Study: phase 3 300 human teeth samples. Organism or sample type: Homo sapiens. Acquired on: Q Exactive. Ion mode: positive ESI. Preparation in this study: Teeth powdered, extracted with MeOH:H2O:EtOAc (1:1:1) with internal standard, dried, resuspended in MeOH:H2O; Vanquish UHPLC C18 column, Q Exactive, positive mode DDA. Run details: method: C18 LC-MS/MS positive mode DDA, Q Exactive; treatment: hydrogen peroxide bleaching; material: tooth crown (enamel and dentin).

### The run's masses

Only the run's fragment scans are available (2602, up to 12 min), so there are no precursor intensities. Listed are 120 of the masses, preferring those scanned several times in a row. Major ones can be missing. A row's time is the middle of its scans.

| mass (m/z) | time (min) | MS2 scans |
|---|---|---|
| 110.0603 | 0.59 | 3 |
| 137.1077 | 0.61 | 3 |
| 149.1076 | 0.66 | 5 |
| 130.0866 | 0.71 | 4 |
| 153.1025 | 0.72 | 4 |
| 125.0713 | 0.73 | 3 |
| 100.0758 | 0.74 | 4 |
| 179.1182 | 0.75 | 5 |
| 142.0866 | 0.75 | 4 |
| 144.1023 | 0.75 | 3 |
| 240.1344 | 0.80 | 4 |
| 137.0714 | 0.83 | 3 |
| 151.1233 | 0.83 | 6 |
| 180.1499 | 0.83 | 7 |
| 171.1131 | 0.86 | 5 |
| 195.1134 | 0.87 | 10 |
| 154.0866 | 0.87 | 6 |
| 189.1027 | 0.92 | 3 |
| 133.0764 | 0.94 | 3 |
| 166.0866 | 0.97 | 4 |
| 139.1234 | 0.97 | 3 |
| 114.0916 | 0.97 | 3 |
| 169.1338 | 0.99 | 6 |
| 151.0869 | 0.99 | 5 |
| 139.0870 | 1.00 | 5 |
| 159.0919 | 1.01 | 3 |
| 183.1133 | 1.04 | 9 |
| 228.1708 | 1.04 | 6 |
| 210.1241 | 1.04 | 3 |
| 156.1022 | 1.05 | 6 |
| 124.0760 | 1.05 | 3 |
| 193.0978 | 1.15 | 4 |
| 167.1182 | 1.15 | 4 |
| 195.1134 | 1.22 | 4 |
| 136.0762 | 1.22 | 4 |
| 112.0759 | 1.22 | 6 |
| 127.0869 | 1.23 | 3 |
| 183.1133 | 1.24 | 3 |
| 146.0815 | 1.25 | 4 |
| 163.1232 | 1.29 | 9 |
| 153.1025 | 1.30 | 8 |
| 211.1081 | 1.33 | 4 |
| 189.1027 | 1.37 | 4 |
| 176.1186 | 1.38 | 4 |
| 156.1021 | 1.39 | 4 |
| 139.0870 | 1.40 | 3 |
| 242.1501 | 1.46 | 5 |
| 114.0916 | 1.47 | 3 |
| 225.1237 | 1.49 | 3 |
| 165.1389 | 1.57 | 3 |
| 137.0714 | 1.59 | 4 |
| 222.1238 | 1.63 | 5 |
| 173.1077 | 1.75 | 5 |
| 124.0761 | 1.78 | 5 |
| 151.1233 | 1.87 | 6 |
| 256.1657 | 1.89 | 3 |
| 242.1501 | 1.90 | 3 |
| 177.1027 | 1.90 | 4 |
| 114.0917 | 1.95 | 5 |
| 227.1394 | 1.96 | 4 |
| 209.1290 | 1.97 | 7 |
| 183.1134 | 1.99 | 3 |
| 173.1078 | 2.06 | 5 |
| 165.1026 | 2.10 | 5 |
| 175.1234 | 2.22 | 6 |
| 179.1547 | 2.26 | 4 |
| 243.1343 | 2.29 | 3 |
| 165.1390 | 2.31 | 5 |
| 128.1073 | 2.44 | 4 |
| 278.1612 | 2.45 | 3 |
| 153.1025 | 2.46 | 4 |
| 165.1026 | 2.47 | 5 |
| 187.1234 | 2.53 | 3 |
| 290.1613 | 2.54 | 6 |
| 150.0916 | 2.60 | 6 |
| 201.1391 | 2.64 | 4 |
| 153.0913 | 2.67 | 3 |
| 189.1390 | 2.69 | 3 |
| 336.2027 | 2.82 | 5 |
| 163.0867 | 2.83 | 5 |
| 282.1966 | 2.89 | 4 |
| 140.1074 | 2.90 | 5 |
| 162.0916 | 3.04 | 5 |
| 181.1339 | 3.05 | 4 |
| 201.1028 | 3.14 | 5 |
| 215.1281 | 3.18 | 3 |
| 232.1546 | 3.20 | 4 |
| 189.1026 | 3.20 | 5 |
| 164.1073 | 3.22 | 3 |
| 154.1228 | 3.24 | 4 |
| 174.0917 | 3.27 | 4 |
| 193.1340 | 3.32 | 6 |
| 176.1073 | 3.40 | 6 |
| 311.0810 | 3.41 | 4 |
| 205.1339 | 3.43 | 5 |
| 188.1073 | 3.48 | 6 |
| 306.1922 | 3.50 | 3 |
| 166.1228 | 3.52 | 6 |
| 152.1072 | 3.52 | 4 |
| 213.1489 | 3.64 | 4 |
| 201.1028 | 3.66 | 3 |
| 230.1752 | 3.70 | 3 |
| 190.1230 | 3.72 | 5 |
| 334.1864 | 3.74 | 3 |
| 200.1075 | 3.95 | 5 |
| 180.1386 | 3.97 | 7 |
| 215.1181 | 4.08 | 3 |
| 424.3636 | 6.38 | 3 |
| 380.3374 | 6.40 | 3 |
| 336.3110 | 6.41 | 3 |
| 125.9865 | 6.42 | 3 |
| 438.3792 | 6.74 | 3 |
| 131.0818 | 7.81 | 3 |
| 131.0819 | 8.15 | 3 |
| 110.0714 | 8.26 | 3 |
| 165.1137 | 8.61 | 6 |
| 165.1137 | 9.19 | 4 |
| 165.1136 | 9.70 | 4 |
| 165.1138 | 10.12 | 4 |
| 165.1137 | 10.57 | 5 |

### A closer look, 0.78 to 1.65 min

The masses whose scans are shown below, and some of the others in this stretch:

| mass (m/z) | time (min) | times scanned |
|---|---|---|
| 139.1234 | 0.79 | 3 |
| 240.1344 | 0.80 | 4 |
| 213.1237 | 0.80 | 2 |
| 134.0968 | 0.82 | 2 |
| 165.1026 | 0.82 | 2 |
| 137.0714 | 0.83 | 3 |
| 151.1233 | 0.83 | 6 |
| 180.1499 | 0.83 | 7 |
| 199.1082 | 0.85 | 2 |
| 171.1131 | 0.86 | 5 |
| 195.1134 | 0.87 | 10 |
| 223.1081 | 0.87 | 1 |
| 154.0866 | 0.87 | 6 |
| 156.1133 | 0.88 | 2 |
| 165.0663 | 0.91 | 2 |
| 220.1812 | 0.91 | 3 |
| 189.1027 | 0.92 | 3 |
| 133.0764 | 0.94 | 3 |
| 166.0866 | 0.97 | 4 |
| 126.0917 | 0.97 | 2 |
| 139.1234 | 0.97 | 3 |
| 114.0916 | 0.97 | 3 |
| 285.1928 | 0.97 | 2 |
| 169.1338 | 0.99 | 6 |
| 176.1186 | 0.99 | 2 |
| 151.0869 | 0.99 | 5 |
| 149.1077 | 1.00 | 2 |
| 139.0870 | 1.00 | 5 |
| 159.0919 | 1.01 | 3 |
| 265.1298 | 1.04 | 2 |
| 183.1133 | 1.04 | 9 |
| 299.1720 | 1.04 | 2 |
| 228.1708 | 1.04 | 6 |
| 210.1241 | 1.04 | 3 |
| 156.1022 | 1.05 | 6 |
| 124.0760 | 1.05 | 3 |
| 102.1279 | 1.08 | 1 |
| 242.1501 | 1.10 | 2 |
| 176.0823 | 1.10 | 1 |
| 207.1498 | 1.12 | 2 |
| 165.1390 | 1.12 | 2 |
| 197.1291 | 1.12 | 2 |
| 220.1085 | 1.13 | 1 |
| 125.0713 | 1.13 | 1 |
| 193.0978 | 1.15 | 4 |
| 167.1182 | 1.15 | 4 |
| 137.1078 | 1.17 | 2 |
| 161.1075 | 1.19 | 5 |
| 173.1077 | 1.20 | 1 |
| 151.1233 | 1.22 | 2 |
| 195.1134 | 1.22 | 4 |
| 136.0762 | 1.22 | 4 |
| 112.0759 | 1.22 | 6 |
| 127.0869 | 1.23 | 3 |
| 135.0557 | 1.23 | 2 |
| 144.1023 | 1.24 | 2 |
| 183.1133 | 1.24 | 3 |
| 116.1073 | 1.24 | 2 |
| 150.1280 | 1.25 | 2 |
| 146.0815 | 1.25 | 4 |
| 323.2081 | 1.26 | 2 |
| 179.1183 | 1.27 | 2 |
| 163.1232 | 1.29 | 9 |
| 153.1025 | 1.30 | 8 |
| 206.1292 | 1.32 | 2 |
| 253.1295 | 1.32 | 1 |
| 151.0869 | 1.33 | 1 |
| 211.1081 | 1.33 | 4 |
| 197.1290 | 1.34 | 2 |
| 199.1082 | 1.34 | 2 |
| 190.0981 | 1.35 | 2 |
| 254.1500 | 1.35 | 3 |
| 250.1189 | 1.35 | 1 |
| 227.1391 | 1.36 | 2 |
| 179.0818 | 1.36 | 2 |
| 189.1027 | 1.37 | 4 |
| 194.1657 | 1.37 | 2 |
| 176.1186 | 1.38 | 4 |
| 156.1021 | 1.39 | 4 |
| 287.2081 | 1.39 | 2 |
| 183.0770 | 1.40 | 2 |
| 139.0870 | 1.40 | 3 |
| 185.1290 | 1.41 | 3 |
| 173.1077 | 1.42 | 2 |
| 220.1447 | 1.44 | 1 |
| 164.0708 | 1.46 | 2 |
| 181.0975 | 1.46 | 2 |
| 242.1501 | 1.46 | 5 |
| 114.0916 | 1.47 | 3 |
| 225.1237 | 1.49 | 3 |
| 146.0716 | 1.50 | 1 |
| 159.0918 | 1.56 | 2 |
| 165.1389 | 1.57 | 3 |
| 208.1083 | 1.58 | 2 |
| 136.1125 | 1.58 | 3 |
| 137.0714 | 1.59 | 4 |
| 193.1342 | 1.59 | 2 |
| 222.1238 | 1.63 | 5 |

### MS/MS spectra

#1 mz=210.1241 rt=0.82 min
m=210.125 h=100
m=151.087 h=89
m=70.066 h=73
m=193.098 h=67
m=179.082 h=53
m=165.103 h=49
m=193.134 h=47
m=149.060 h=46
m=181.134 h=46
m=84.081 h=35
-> Ion formula C10H16N3O2+; adduct and structure open. Estimated probability 0.99.
Annotated peaks:
- 210.125 C10H16N3O2+ (precursor)
- 193.098 C10H13N2O2+ (loss of NH3)
- 179.082 C9H11N2O2+ (loss of CH5N)
- 165.103 C9H13N2O+ (loss of CH3NO)
- 151.087 C8H11N2O+ (loss of C2H5NO)
- 149.060 C9H9O2+ (loss of CH7N3)
- 84.081 C5H10N+ (loss of C5H6N2O2)
- 70.066 C4H8N+ (loss of C6H8N2O2)

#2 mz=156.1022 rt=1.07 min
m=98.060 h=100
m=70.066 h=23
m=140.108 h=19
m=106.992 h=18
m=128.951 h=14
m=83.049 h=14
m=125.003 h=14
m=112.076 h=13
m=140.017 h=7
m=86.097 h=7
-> Likely formula C8H13NO2 ([M+H]+, ion C8H14NO2+). Estimated probability 0.85.
Annotated peaks:
- 112.076 C6H10NO+ (loss of C2H4O)
- 98.060 C5H8NO+ (loss of C3H6O)
- 86.097 C5H12N+ (loss of C3H2O2)
- 83.049 C5H7O+ (loss of C3H7NO)
- 70.066 C4H8N+ (loss of C4H6O2)

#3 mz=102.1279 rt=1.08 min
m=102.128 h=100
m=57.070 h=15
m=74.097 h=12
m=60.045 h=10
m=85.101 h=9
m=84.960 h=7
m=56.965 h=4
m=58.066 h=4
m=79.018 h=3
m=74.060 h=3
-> [M+H]+ of C6H15N, probably Triethylamine, CCN(CC)CC. Estimated probability 0.71.
Annotated peaks:
- 102.128 C6H16N+ (precursor)
- 85.101 C6H13+ (loss of NH3)
- 74.097 C4H12N+ (loss of C2H4)
- 58.066 C3H8N+ (loss of C3H8)
- 57.070 C4H9+ (loss of C2H7N)
Chance of each structure for C6H15N [M+H]+:
- Triethylamine, CCN(CC)CC (71%)
- none of these (29%)

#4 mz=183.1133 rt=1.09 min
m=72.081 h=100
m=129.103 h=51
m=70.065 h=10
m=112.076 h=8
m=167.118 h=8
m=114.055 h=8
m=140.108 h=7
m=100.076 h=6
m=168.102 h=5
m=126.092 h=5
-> Ion formula probably C9H15N2O2+. Estimated probability 0.74.
Annotated peaks:
- 140.108 C8H14NO+ (loss of HNCO)
- 129.103 C6H13N2O+ (loss of C3H2O)
- 126.092 C7H12NO+ (loss of C2H3NO)
- 114.055 C5H8NO2+ (loss of C4H7N)
- 112.076 C6H10NO+ (loss of C3H5NO)
- 100.076 C5H10NO+ (loss of C4H5NO)
- 72.081 C4H10N+ (loss of C5H5NO2)
- 70.065 C4H8N+ (loss of C5H7NO2)

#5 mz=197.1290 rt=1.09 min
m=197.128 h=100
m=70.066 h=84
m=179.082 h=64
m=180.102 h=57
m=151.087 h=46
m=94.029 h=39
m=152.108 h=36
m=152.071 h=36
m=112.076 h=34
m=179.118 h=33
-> Likely formula C10H16N2O2 ([M+H]+, ion C10H17N2O2+). Estimated probability 0.85.
Annotated peaks:
- 197.128 C10H17N2O2+ (precursor)
- 180.102 C10H14NO2+ (loss of NH3)
- 179.118 C10H15N2O+ (loss of H2O)
- 152.108 C9H14NO+ (loss of CH3NO)
- 152.071 C8H10NO2+ (loss of C2H7N)
- 151.087 C8H11N2O+ (loss of C2H6O)
- 112.076 C6H10NO+ (loss of C4H7NO)
- 94.029 C5H4NO+ (loss of C5H13NO)
- 70.066 C4H8N+ (loss of C6H9NO2)

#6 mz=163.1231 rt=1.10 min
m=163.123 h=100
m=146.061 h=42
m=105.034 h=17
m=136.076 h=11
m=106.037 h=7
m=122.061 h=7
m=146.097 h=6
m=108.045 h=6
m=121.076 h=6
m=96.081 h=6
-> Ion formula C10H15N2+; adduct and structure open. This scan alone may not settle the call.

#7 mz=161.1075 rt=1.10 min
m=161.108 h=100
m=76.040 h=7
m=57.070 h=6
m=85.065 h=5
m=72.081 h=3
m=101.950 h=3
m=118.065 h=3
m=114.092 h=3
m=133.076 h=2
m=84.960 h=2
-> Likely formula C10H12N2 ([M+H]+, ion C10H13N2+).

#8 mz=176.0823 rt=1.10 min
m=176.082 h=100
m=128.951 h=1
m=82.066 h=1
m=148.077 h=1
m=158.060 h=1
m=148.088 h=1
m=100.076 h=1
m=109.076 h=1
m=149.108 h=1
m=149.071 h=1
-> Ion formula probably C9H10N3O+. This scan alone may not settle the call.

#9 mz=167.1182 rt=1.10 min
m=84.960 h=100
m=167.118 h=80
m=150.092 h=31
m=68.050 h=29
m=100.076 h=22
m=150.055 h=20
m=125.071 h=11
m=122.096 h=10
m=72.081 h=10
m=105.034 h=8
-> Likely formula C9H14N2O ([M+H]+, ion C9H15N2O+).

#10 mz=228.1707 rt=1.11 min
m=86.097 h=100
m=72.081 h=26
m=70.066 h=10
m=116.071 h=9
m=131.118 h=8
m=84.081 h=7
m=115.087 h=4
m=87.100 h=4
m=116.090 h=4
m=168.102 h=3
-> Ion formula C11H22N3O2+; adduct and structure open. This scan alone may not settle the call. Estimated probability 0.94.
Annotated peaks:
- 131.118 C6H15N2O+ (loss of C5H7NO)
- 116.071 C5H10NO2+ (loss of C6H12N2)
- 115.087 C5H11N2O+ (loss of C6H11NO)
- 86.097 C5H12N+ (loss of C6H10N2O2)
- 84.081 C5H10N+ (loss of C6H12N2O2)
- 72.081 C4H10N+ (loss of C7H12N2O2)
- 70.066 C4H8N+ (loss of C7H14N2O2)

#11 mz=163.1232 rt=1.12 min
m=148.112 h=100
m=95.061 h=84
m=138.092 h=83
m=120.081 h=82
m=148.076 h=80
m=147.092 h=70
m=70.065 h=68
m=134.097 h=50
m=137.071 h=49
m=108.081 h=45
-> Ion formula C10H15N2+; adduct and structure open. Estimated probability 0.97.
Annotated peaks:
- 147.092 C9H11N2+ (loss of CH4)
- 134.097 C9H12N+ (loss of CH3N)
- 120.081 C8H10N+ (loss of C2H5N)
- 108.081 C7H10N+ (loss of C3H5N)
- 95.061 C5H7N2+ (loss of C5H8)
- 70.065 C4H8N+ (loss of C6H7N)

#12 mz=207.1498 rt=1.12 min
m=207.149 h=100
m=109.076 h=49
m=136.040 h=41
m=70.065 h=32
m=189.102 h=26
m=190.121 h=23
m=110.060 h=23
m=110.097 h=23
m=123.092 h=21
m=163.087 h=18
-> Likely formula C12H18N2O ([M+H]+, ion C12H19N2O+). Estimated probability 0.81.
Annotated peaks:
- 207.149 C12H19N2O+ (precursor)
- 163.087 C9H11N2O+ (loss of C3H8)
- 123.092 C7H11N2+ (loss of C5H8O)
- 110.097 C7H12N+ (loss of C5H7NO)
- 110.060 C6H8NO+ (loss of C6H11N)
- 109.076 C6H9N2+ (loss of C6H10O)
- 70.065 C4H8N+ (loss of C8H11NO)

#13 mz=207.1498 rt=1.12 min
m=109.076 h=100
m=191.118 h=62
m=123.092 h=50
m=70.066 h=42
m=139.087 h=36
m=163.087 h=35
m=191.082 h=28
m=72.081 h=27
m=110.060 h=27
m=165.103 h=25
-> Likely formula C12H18N2O ([M+H]+, ion C12H19N2O+). This scan alone may not settle the call. Estimated probability 0.76.
Annotated peaks:
- 191.118 C11H15N2O+ (loss of CH4)
- 165.103 C9H13N2O+ (loss of C3H6)
- 163.087 C9H11N2O+ (loss of C3H8)
- 139.087 C7H11N2O+ (loss of C5H8)
- 123.092 C7H11N2+ (loss of C5H8O)
- 110.060 C6H8NO+ (loss of C6H11N)
- 109.076 C6H9N2+ (loss of C6H10O)
- 72.081 C4H10N+ (loss of C8H9NO)
- 70.066 C4H8N+ (loss of C8H11NO)

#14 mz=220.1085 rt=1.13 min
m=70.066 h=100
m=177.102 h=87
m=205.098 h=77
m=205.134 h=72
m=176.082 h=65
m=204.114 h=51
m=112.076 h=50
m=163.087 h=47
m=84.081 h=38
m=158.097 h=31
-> Ion formula probably C11H14N3O2+. This scan alone may not settle the call. Estimated probability 0.80.
Annotated peaks:
- 177.102 C10H13N2O+ (loss of HNCO)
- 176.082 C9H10N3O+ (loss of C2H4O)
- 163.087 C9H11N2O+ (loss of C2H3NO)
- 112.076 C6H10NO+ (loss of C5H4N2O)
- 84.081 C5H10N+ (loss of C6H4N2O2)
- 70.066 C4H8N+ (loss of C7H6N2O2)

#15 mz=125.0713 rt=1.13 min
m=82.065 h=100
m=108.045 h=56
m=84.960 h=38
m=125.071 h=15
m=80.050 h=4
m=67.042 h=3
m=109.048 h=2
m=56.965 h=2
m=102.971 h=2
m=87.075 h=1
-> Likely formula C6H8N2O ([M+H]+, ion C6H9N2O+). Estimated probability 0.90.
Annotated peaks:
- 125.071 C6H9N2O+ (precursor)
- 108.045 C6H6NO+ (loss of NH3)
- 82.065 C5H8N+ (loss of HNCO)
- 80.050 C5H6N+ (loss of CH3NO)

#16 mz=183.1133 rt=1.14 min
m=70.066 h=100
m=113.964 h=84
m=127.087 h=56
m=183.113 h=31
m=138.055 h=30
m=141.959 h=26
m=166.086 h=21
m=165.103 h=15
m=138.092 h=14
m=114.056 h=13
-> Ion formula C9H15N2O2+; adduct and structure open. This scan alone may not settle the call. Estimated probability 0.96.
Annotated peaks:
- 183.113 C9H15N2O2+ (precursor)
- 166.086 C9H12NO2+ (loss of NH3)
- 165.103 C9H13N2O+ (loss of H2O)
- 138.092 C8H12NO+ (loss of CH3NO)
- 138.055 C7H8NO2+ (loss of C2H7N)
- 127.087 C6H11N2O+ (loss of C3H4O)
- 114.056 C5H8NO2+ (loss of C4H7N)
- 70.066 C4H8N+ (loss of C5H7NO2)

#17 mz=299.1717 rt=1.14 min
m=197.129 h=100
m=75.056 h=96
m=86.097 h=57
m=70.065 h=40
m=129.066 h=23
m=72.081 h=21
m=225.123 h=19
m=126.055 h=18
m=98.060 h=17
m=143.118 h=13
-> Likely formula C13H22N4O4 ([M+H]+, ion C13H23N4O4+). Estimated probability 0.85.
Annotated peaks:
- 225.123 C11H17N2O3+ (loss of C2H6N2O)
- 197.129 C10H17N2O2+ (loss of C3H6N2O2)
- 143.118 C7H15N2O+ (loss of C6H8N2O3)
- 129.066 C5H9N2O2+ (loss of C8H14N2O2)
- 126.055 C6H8NO2+ (loss of C7H15N3O2)
- 98.060 C5H8NO+
- 86.097 C5H12N+
- 75.056 C2H7N2O+
- 72.081 C4H10N+
- 70.065 C4H8N+

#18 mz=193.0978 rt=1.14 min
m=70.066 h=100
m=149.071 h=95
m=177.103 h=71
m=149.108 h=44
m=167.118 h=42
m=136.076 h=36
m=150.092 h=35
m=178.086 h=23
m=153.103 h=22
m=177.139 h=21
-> Ion formula probably C10H13N2O2+. Possibly formed in the source. Estimated probability 0.89.
Annotated peaks:
- 150.092 C9H12NO+ (loss of HNCO)
- 149.108 C9H13N2+ (loss of CO2)
- 149.071 C8H9N2O+ (loss of C2H4O)
- 136.076 C8H10NO+ (loss of C2H3NO)
- 70.066 C4H8N+ (loss of C6H5NO2)

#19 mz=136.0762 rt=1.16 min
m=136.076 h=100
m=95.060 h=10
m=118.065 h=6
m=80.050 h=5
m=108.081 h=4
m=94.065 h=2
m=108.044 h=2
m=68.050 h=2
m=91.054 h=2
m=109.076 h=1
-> Ion formula C8H10NO+; adduct and structure open. Estimated probability 1.00.
Annotated peaks:
- 136.076 C8H10NO+ (precursor)
- 118.065 C8H8N+ (loss of H2O)
- 108.081 C7H10N+ (loss of CO)
- 108.044 C6H6NO+ (loss of C2H4)
- 94.065 C6H8N+ (loss of C2H2O)
- 91.054 C7H7+ (loss of CH3NO)
- 80.050 C5H6N+ (loss of C3H4O)
- 68.050 C4H6N+ (loss of C4H4O)

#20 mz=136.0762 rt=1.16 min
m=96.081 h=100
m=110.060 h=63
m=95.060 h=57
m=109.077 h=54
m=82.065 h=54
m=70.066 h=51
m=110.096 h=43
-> Ion formula probably C8H10NO+. Estimated probability 0.67.
Annotated peaks:
- 110.060 C6H8NO+ (loss of C2H2)
- 82.065 C5H8N+ (loss of C3H2O)
- 70.066 C4H8N+ (loss of C4H2O)

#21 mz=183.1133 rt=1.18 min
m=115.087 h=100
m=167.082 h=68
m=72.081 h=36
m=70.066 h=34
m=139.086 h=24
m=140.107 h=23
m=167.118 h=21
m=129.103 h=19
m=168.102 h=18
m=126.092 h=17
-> Ion formula probably C9H15N2O2+. This scan alone may not settle the call. Estimated probability 0.73.
Annotated peaks:
- 167.082 C8H11N2O2+ (loss of CH4)
- 140.107 C8H14NO+ (loss of HNCO)
- 139.086 C7H11N2O+ (loss of C2H4O)
- 129.103 C6H13N2O+ (loss of C3H2O)
- 126.092 C7H12NO+ (loss of C2H3NO)
- 115.087 C5H11N2O+ (loss of C4H4O)
- 72.081 C4H10N+ (loss of C5H5NO2)
- 70.066 C4H8N+ (loss of C5H7NO2)

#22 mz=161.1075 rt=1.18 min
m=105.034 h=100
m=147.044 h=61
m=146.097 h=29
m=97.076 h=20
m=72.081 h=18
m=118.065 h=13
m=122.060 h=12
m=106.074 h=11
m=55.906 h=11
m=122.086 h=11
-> Ion formula probably C10H13N2+. Some main peaks are unassigned, so the spectrum may be mixed.

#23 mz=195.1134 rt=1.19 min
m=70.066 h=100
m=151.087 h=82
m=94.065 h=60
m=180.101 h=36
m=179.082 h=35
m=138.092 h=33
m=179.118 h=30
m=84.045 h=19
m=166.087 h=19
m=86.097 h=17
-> Likely formula C10H14N2O2 ([M+H]+, ion C10H15N2O2+). This scan alone may not settle the call. Estimated probability 0.78.
Annotated peaks:
- 179.082 C9H11N2O2+ (loss of CH4)
- 166.087 C9H12NO2+ (loss of CH3N)
- 151.087 C8H11N2O+ (loss of C2H4O)
- 138.092 C8H12NO+ (loss of C2H3NO)
- 94.065 C6H8N+ (loss of C4H7NO2)
- 86.097 C5H12N+ (loss of C5H3NO2)
- 84.045 C4H6NO+ (loss of C6H9NO)
- 70.066 C4H8N+ (loss of C6H7NO2)
Chance of each structure for C10H14N2O2 [M+H]+:
- Laccarin, CC(O)=C1C(O)=NC2C1=NCCC2C (8%)
- O=C1C2CCCN2C(=O)C2CCCN12 (7%)
- none of these (85%)

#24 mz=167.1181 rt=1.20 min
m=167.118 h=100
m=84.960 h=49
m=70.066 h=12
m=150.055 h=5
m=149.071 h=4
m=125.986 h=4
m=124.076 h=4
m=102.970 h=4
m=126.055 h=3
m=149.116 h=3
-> Ion formula probably C9H15N2O+.

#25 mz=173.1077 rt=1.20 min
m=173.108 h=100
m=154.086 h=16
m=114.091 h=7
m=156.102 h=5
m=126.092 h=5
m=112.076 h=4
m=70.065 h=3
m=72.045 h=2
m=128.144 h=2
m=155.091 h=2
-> No confident formula. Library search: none.

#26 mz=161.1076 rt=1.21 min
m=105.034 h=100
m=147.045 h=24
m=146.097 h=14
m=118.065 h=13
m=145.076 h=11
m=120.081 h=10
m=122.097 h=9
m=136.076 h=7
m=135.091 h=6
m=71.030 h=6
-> Ion formula probably C10H13N2+. Some main peaks are unassigned, so the spectrum may be mixed.

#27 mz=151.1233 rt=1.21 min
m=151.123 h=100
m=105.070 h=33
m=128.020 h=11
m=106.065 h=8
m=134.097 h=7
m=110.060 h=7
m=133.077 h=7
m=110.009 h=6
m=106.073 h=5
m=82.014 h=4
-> Ion formula probably C9H15N2+. Estimated probability 0.88.
Annotated peaks:
- 151.123 C9H15N2+ (precursor)
- 134.097 C9H12N+ (loss of NH3)
- 106.065 C7H8N+ (loss of C2H7N)
- 105.070 C8H9+ (loss of CH6N2)

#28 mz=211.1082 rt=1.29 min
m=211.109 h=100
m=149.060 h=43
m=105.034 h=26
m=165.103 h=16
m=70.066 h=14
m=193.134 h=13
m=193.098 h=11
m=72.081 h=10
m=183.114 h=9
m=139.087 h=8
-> Likely formula C10H14N2O3 ([M+H]+, ion C10H15N2O3+). Estimated probability 0.70.
Annotated peaks:
- 211.109 C10H15N2O3+ (precursor)
- 193.098 C10H13N2O2+ (loss of H2O)
- 183.114 C9H15N2O2+ (loss of CO)
- 165.103 C9H13N2O+ (loss of CH2O2)
- 149.060 C9H9O2+ (loss of CH6N2O)
- 139.087 C7H11N2O+ (loss of C3H4O2)
- 105.034 C7H5O+ (loss of C3H10N2O2)
- 72.081 C4H10N+ (loss of C6H5NO3)
- 70.066 C4H8N+ (loss of C6H7NO3)
Chance of each structure for C10H14N2O3 [M+H]+:
- Cyclic-Pro-hyp, O=C1C2CC(O)CN2C(=O)C2CCCN12 (4%)
- 3-methyl-2-(1H-pyrrole-2-carbonylamino)butanoic acid, CC(C)C(NC(=O)c1ccc[nH]1)C(=O)O (4%)
- Pelopurin A, O=C1C2CCCN2C(=O)C2(O)CCCN12 (3%)
- none of these (89%)

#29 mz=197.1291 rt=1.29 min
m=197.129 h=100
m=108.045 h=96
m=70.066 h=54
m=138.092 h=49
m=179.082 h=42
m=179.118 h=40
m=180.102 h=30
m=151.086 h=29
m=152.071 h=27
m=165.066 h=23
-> Ion formula C10H17N2O2+; adduct and structure open. Estimated probability 0.99.
Annotated peaks:
- 197.129 C10H17N2O2+ (precursor)
- 180.102 C10H14NO2+ (loss of NH3)
- 179.118 C10H15N2O+ (loss of H2O)
- 152.071 C8H10NO2+ (loss of C2H7N)
- 151.086 C8H11N2O+ (loss of C2H6O)
- 138.092 C8H12NO+ (loss of C2H5NO)
- 108.045 C6H6NO+ (loss of C4H11NO)
- 70.066 C4H8N+ (loss of C6H9NO2)

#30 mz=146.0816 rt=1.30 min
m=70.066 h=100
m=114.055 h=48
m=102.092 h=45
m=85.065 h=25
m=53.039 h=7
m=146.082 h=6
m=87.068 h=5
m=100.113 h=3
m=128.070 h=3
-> Ion formula C6H12NO3+; adduct and structure open. Estimated probability 1.00.
Annotated peaks:
- 146.082 C6H12NO3+ (precursor)
- 114.055 C5H8NO2+ (loss of CH4O)
- 102.092 C5H12NO+ (loss of CO2)
- 85.065 C5H9O+ (loss of CH3NO2)
- 70.066 C4H8N+ (loss of C2H4O3)
- 53.039 C4H5+ (loss of C2H7NO3)

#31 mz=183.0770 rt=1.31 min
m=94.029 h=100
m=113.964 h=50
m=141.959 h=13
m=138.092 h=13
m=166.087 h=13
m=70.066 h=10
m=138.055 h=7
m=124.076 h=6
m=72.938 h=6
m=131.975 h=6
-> Likely formula C8H10N2O3 ([M+H]+, ion C8H11N2O3+). Estimated probability 0.93.
Annotated peaks:
- 138.055 C7H8NO2+ (loss of CH3NO)
- 124.076 C7H10NO+ (loss of CHNO2)
- 94.029 C5H4NO+ (loss of C3H7NO2)
- 70.066 C4H8N+ (loss of C4H3NO3)
Chance of each structure for C8H10N2O3 [M+H]+:
- 2-(1H-pyrrole-2-carbonylamino)propanoic acid, CC(NC(=O)c1ccc[nH]1)C(=O)O (14%)
- none of these (86%)

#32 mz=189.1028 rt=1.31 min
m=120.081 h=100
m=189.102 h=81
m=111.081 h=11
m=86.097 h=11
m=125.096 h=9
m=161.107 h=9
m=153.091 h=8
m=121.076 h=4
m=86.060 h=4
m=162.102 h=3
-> Ion formula probably C11H13N2O+. Estimated probability 0.55.
Annotated peaks:
- 189.102 C11H13N2O+ (precursor)
- 161.107 C10H13N2+ (loss of CO)
- 121.076 C7H9N2+ (loss of C4H4O)
- 120.081 C8H10N+ (loss of C3H3NO)
- 111.081 C7H11O+ (loss of C4H2N2)
- 86.060 C4H8NO+ (loss of C7H5N)

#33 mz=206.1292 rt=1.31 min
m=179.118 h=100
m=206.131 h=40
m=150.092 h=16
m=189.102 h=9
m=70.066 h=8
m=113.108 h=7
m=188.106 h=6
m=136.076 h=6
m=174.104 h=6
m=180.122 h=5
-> Ion formula C11H16N3O+; adduct and structure open. Estimated probability 0.96.
Annotated peaks:
- 206.131 C11H16N3O+ (precursor)
- 189.102 C11H13N2O+ (loss of NH3)
- 179.118 C10H15N2O+ (loss of HCN)
- 174.104 C10H12N3+ (loss of CH4O)
- 150.092 C9H12NO+ (loss of C2H4N2)
- 136.076 C8H10NO+ (loss of C3H6N2)
- 113.108 C6H13N2+ (loss of C5H3NO)
- 70.066 C4H8N+ (loss of C7H8N2O)

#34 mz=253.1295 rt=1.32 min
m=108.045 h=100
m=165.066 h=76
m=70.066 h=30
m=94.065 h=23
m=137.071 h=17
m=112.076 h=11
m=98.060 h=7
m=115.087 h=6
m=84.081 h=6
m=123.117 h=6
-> Likely formula C11H16N4O3 ([M+H]+, ion C11H17N4O3+). Estimated probability 0.92. Class: Carboxylic acids and derivatives.
Annotated peaks:
- 165.066 C8H9N2O2+ (loss of C3H8N2O)
- 137.071 C7H9N2O+ (loss of C4H8N2O2)
- 123.117 C9H15+ (loss of C2H2N4O3)
- 115.087 C5H11N2O+ (loss of C6H6N2O2)
- 112.076 C6H10NO+ (loss of C5H7N3O2)
- 108.045 C6H6NO+ (loss of C5H11N3O2)
- 98.060 C5H8NO+ (loss of C6H9N3O2)
- 94.065 C6H8N+ (loss of C5H9N3O3)
- 84.081 C5H10N+ (loss of C6H7N3O3)
- 70.066 C4H8N+ (loss of C7H9N3O3)

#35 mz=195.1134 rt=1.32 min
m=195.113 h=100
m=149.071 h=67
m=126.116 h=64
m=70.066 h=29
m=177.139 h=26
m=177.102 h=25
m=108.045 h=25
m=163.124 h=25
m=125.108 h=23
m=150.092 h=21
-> Likely formula C10H14N2O2 ([M+H]+, ion C10H15N2O2+). Estimated probability 0.85.
Annotated peaks:
- 195.113 C10H15N2O2+ (precursor)
- 177.102 C10H13N2O+ (loss of H2O)
- 150.092 C9H12NO+ (loss of CH3NO)
- 149.071 C8H9N2O+ (loss of C2H6O)
- 125.108 C7H13N2+ (loss of C3H2O2)
- 108.045 C6H6NO+ (loss of C4H9NO)
- 70.066 C4H8N+ (loss of C6H7NO2)
Chance of each structure for C10H14N2O2 [M+H]+:
- O=C1C2CCCN2C(=O)C2CCCN12 (14%)
- C=CCC1NC(=O)C2CCCN2C1=O (4%)
- none of these (82%)

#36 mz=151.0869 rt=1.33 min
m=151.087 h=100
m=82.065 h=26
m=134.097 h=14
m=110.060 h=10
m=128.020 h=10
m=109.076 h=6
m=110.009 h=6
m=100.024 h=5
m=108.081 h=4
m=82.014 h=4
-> Ion formula C8H11N2O+; adduct and structure open. Estimated probability 1.00.
Annotated peaks:
- 151.087 C8H11N2O+ (precursor)
- 110.060 C6H8NO+ (loss of C2H3N)
- 109.076 C6H9N2+ (loss of C2H2O)
- 108.081 C7H10N+ (loss of HNCO)
- 82.065 C5H8N+ (loss of C3H3NO)

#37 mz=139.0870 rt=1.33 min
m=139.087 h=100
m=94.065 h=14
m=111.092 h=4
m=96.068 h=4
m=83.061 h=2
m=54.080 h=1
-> Ion formula C7H11N2O+; adduct and structure open. Estimated probability 0.92.
Annotated peaks:
- 139.087 C7H11N2O+ (precursor)
- 111.092 C6H11N2+ (loss of CO)
- 94.065 C6H8N+ (loss of CH3NO)
- 83.061 C4H7N2+ (loss of C3H4O)

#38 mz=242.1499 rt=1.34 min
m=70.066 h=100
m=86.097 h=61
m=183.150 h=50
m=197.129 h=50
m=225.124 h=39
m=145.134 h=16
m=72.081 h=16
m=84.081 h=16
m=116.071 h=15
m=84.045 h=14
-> Ion formula C11H20N3O3+; adduct and structure open. Estimated probability 0.98. Class: Carboxylic acids and derivatives.
Annotated peaks:
- 225.124 C11H17N2O3+ (loss of NH3)
- 197.129 C10H17N2O2+ (loss of CH3NO)
- 183.150 C10H19N2O+ (loss of CHNO2)
- 145.134 C7H17N2O+ (loss of C4H3NO2)
- 116.071 C5H10NO2+ (loss of C6H10N2O)
- 86.097 C5H12N+ (loss of C6H8N2O3)
- 84.081 C5H10N+ (loss of C6H10N2O3)
- 84.045 C4H6NO+ (loss of C7H14N2O2)
- 72.081 C4H10N+ (loss of C7H10N2O3)
- 70.066 C4H8N+ (loss of C7H12N2O3)
Chance of each structure for C11H19N3O3 [M+H]+:
- CC(C)CC1NC(=O)C(CCC(N)=O)NC1=O (12%)
- none of these (88%)

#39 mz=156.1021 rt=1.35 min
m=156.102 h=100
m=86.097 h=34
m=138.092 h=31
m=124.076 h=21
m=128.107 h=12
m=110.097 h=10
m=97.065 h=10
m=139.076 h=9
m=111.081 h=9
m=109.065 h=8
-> Ion formula C8H14NO2+; adduct and structure open. Estimated probability 1.00.
Annotated peaks:
- 156.102 C8H14NO2+ (precursor)
- 139.076 C8H11O2+ (loss of NH3)
- 138.092 C8H12NO+ (loss of H2O)
- 128.107 C7H14NO+ (loss of CO)
- 124.076 C7H10NO+ (loss of CH4O)
- 111.081 C7H11O+ (loss of CH3NO)
- 110.097 C7H12N+ (loss of CH2O2)
- 109.065 C7H9O+ (loss of CH5NO)
- 97.065 C6H9O+ (loss of C2H5NO)
- 86.097 C5H12N+ (loss of C3H2O2)

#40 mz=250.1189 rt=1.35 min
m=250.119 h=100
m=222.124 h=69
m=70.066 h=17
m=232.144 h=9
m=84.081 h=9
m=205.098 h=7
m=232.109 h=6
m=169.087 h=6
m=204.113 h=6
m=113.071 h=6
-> Ion formula C12H16N3O3+; adduct and structure open. Estimated probability 0.99.
Annotated peaks:
- 250.119 C12H16N3O3+ (precursor)
- 232.109 C12H14N3O2+ (loss of H2O)
- 222.124 C11H16N3O2+ (loss of CO)
- 205.098 C11H13N2O2+ (loss of CH3NO)
- 204.113 C11H14N3O+ (loss of CH2O2)
- 169.087 C9H13O3+ (loss of C3H3N3)
- 113.071 C5H9N2O+ (loss of C7H7NO2)
- 84.081 C5H10N+ (loss of C7H6N2O3)
- 70.066 C4H8N+ (loss of C8H8N2O3)

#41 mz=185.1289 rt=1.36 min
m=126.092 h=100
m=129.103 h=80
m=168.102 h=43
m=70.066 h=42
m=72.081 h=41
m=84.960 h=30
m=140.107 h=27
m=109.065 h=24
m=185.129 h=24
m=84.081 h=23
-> Ion formula C9H17N2O2+; adduct and structure open. Estimated probability 0.97.
Annotated peaks:
- 185.129 C9H17N2O2+ (precursor)
- 168.102 C9H14NO2+ (loss of NH3)
- 140.107 C8H14NO+ (loss of CH3NO)
- 129.103 C6H13N2O+ (loss of C3H4O)
- 126.092 C7H12NO+ (loss of C2H5NO)
- 109.065 C7H9O+ (loss of C2H8N2O)
- 84.081 C5H10N+ (loss of C4H7NO2)
- 72.081 C4H10N+ (loss of C5H7NO2)
- 70.066 C4H8N+ (loss of C5H9NO2)

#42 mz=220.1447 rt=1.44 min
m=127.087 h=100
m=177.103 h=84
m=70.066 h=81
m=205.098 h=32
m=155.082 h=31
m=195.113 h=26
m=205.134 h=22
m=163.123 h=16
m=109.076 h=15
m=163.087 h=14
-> Ion formula C12H18N3O+; adduct and structure open. Estimated probability 0.96.
Annotated peaks:
- 177.103 C10H13N2O+ (loss of C2H5N)
- 163.123 C10H15N2+ (loss of C2H3NO)
- 163.087 C9H11N2O+ (loss of C3H7N)
- 127.087 C6H11N2O+ (loss of C6H7N)
- 109.076 C6H9N2+ (loss of C6H9NO)
- 70.066 C4H8N+ (loss of C8H10N2O)

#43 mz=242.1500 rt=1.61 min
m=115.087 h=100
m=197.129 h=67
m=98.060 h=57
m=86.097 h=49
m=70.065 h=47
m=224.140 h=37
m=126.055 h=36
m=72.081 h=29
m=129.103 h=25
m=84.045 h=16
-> Ion formula probably C11H20N3O3+. Estimated probability 0.90.
Annotated peaks:
- 224.140 C11H18N3O2+ (loss of H2O)
- 197.129 C10H17N2O2+ (loss of CH3NO)
- 129.103 C6H13N2O+ (loss of C5H7NO2)
- 126.055 C6H8NO2+ (loss of C5H12N2O)
- 115.087 C5H11N2O+ (loss of C6H9NO2)
- 98.060 C5H8NO+ (loss of C6H12N2O2)
- 86.097 C5H12N+ (loss of C6H8N2O3)
- 84.045 C4H6NO+ (loss of C7H14N2O2)
- 72.081 C4H10N+ (loss of C7H10N2O3)
- 70.065 C4H8N+ (loss of C7H12N2O3)

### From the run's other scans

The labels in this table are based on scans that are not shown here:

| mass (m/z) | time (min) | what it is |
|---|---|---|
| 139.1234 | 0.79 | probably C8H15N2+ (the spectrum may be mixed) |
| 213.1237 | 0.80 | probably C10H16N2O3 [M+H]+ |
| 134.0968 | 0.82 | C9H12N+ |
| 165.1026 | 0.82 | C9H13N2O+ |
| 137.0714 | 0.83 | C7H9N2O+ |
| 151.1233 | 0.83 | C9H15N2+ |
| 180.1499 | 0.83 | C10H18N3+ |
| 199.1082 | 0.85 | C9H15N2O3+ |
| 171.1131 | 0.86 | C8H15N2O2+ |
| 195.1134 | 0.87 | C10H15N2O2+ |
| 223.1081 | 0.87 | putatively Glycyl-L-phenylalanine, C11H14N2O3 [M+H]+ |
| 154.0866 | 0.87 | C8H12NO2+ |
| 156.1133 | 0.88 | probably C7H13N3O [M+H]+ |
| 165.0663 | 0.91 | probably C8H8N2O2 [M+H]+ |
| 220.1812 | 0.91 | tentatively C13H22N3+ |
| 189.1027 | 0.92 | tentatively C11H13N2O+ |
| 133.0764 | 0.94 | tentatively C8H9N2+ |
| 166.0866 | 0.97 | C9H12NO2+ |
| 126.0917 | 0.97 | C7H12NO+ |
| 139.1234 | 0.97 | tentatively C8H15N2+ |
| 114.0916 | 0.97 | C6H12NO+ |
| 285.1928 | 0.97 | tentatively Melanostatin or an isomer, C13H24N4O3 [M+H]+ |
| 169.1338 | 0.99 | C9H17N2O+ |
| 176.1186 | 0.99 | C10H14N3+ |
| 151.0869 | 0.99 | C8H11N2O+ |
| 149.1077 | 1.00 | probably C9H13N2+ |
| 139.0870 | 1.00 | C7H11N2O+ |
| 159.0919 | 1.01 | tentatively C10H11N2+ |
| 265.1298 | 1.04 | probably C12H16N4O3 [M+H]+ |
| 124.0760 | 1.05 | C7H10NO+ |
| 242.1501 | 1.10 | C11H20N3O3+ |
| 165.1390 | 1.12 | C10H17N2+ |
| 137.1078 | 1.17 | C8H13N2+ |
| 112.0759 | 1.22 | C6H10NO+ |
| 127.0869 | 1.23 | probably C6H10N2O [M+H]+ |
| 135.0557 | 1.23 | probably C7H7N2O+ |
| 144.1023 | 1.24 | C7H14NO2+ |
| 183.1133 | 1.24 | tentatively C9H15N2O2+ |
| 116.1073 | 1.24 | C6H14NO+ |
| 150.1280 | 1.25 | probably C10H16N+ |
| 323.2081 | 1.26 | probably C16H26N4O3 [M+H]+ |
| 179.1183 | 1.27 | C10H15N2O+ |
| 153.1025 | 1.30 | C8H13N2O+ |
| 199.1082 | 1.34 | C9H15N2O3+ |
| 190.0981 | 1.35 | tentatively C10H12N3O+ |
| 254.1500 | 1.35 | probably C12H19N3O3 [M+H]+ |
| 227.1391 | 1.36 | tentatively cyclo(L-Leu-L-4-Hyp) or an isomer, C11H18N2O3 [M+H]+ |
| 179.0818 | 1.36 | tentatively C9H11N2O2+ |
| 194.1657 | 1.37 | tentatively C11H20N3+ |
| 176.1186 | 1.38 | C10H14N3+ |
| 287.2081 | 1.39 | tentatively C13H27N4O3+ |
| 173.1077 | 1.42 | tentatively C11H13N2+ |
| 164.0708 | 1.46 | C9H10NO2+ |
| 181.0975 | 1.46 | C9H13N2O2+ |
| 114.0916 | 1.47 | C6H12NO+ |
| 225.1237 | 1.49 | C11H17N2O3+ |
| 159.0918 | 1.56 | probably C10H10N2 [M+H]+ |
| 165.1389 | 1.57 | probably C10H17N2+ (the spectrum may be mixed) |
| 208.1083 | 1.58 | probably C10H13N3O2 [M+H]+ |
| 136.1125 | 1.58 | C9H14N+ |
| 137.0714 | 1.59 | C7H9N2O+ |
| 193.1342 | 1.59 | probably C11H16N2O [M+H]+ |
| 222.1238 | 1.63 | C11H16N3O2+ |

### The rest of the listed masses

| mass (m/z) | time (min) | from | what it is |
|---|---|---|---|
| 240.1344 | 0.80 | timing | probably [M+NH4]+ of the molecule that gives 223.1081 (putatively Glycyl-L-phenylalanine) |
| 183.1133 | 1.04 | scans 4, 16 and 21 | tentatively C9H15N2O2+ |
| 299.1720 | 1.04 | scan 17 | probably C13H22N4O4 [M+H]+ |
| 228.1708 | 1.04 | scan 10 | probably C11H22N3O2+ |
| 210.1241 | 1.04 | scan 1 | C10H16N3O2+ |
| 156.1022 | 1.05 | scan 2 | probably C8H13NO2 [M+H]+ |
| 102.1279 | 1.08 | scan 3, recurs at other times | likely Triethylamine, C6H15N [M+H]+, usually a lab contaminant (perhaps background, or a peak's tail) |
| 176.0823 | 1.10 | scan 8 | tentatively C9H10N3O+ |
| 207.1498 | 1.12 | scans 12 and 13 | probably C12H18N2O [M+H]+ |
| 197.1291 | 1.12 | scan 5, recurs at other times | probably C10H16N2O2 [M+H]+ (perhaps background, or a peak's tail) |
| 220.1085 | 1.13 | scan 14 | tentatively C11H14N3O2+ |
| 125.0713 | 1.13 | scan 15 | probably C6H8N2O [M+H]+ |
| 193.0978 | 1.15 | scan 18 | tentatively C10H13N2O2+ |
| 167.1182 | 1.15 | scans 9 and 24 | probably C9H14N2O [M+H]+ |
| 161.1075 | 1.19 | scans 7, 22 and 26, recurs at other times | probably C10H12N2 [M+H]+ (perhaps background, or a peak's tail) |
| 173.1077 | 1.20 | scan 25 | unlabelled |
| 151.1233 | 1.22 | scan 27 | tentatively C9H15N2+ |
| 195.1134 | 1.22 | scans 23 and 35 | probably C10H14N2O2 [M+H]+ |
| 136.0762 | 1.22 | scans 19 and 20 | C8H10NO+ |
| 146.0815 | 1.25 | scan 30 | C6H12NO3+ |
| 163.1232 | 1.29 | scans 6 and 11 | probably C10H15N2+ |
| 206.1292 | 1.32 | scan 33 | C11H16N3O+ |
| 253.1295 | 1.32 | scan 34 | probably C11H16N4O3 [M+H]+ |
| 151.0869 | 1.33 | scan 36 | C8H11N2O+ |
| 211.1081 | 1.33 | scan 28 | probably C10H14N2O3 [M+H]+ |
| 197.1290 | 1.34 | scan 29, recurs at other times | C10H17N2O2+ (perhaps background, or a peak's tail) |
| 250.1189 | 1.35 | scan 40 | C12H16N3O3+ |
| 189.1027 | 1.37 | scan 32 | tentatively C11H13N2O+ |
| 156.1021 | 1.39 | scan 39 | C8H14NO2+ |
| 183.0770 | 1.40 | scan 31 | probably C8H10N2O3 [M+H]+ |
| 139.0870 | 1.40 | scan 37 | C7H11N2O+ |
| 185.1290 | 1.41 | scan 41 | C9H17N2O2+ |
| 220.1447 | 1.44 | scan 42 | C12H18N3O+ |
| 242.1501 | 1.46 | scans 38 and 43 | C11H20N3O3+ |
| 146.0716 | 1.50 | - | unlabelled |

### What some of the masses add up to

- At 0.87 min, 2 masses probably come from one molecule, putatively Glycyl-L-phenylalanine (C11H14N2O3): 223.1081 [M+H]+ and 240.1344 [M+NH4]+.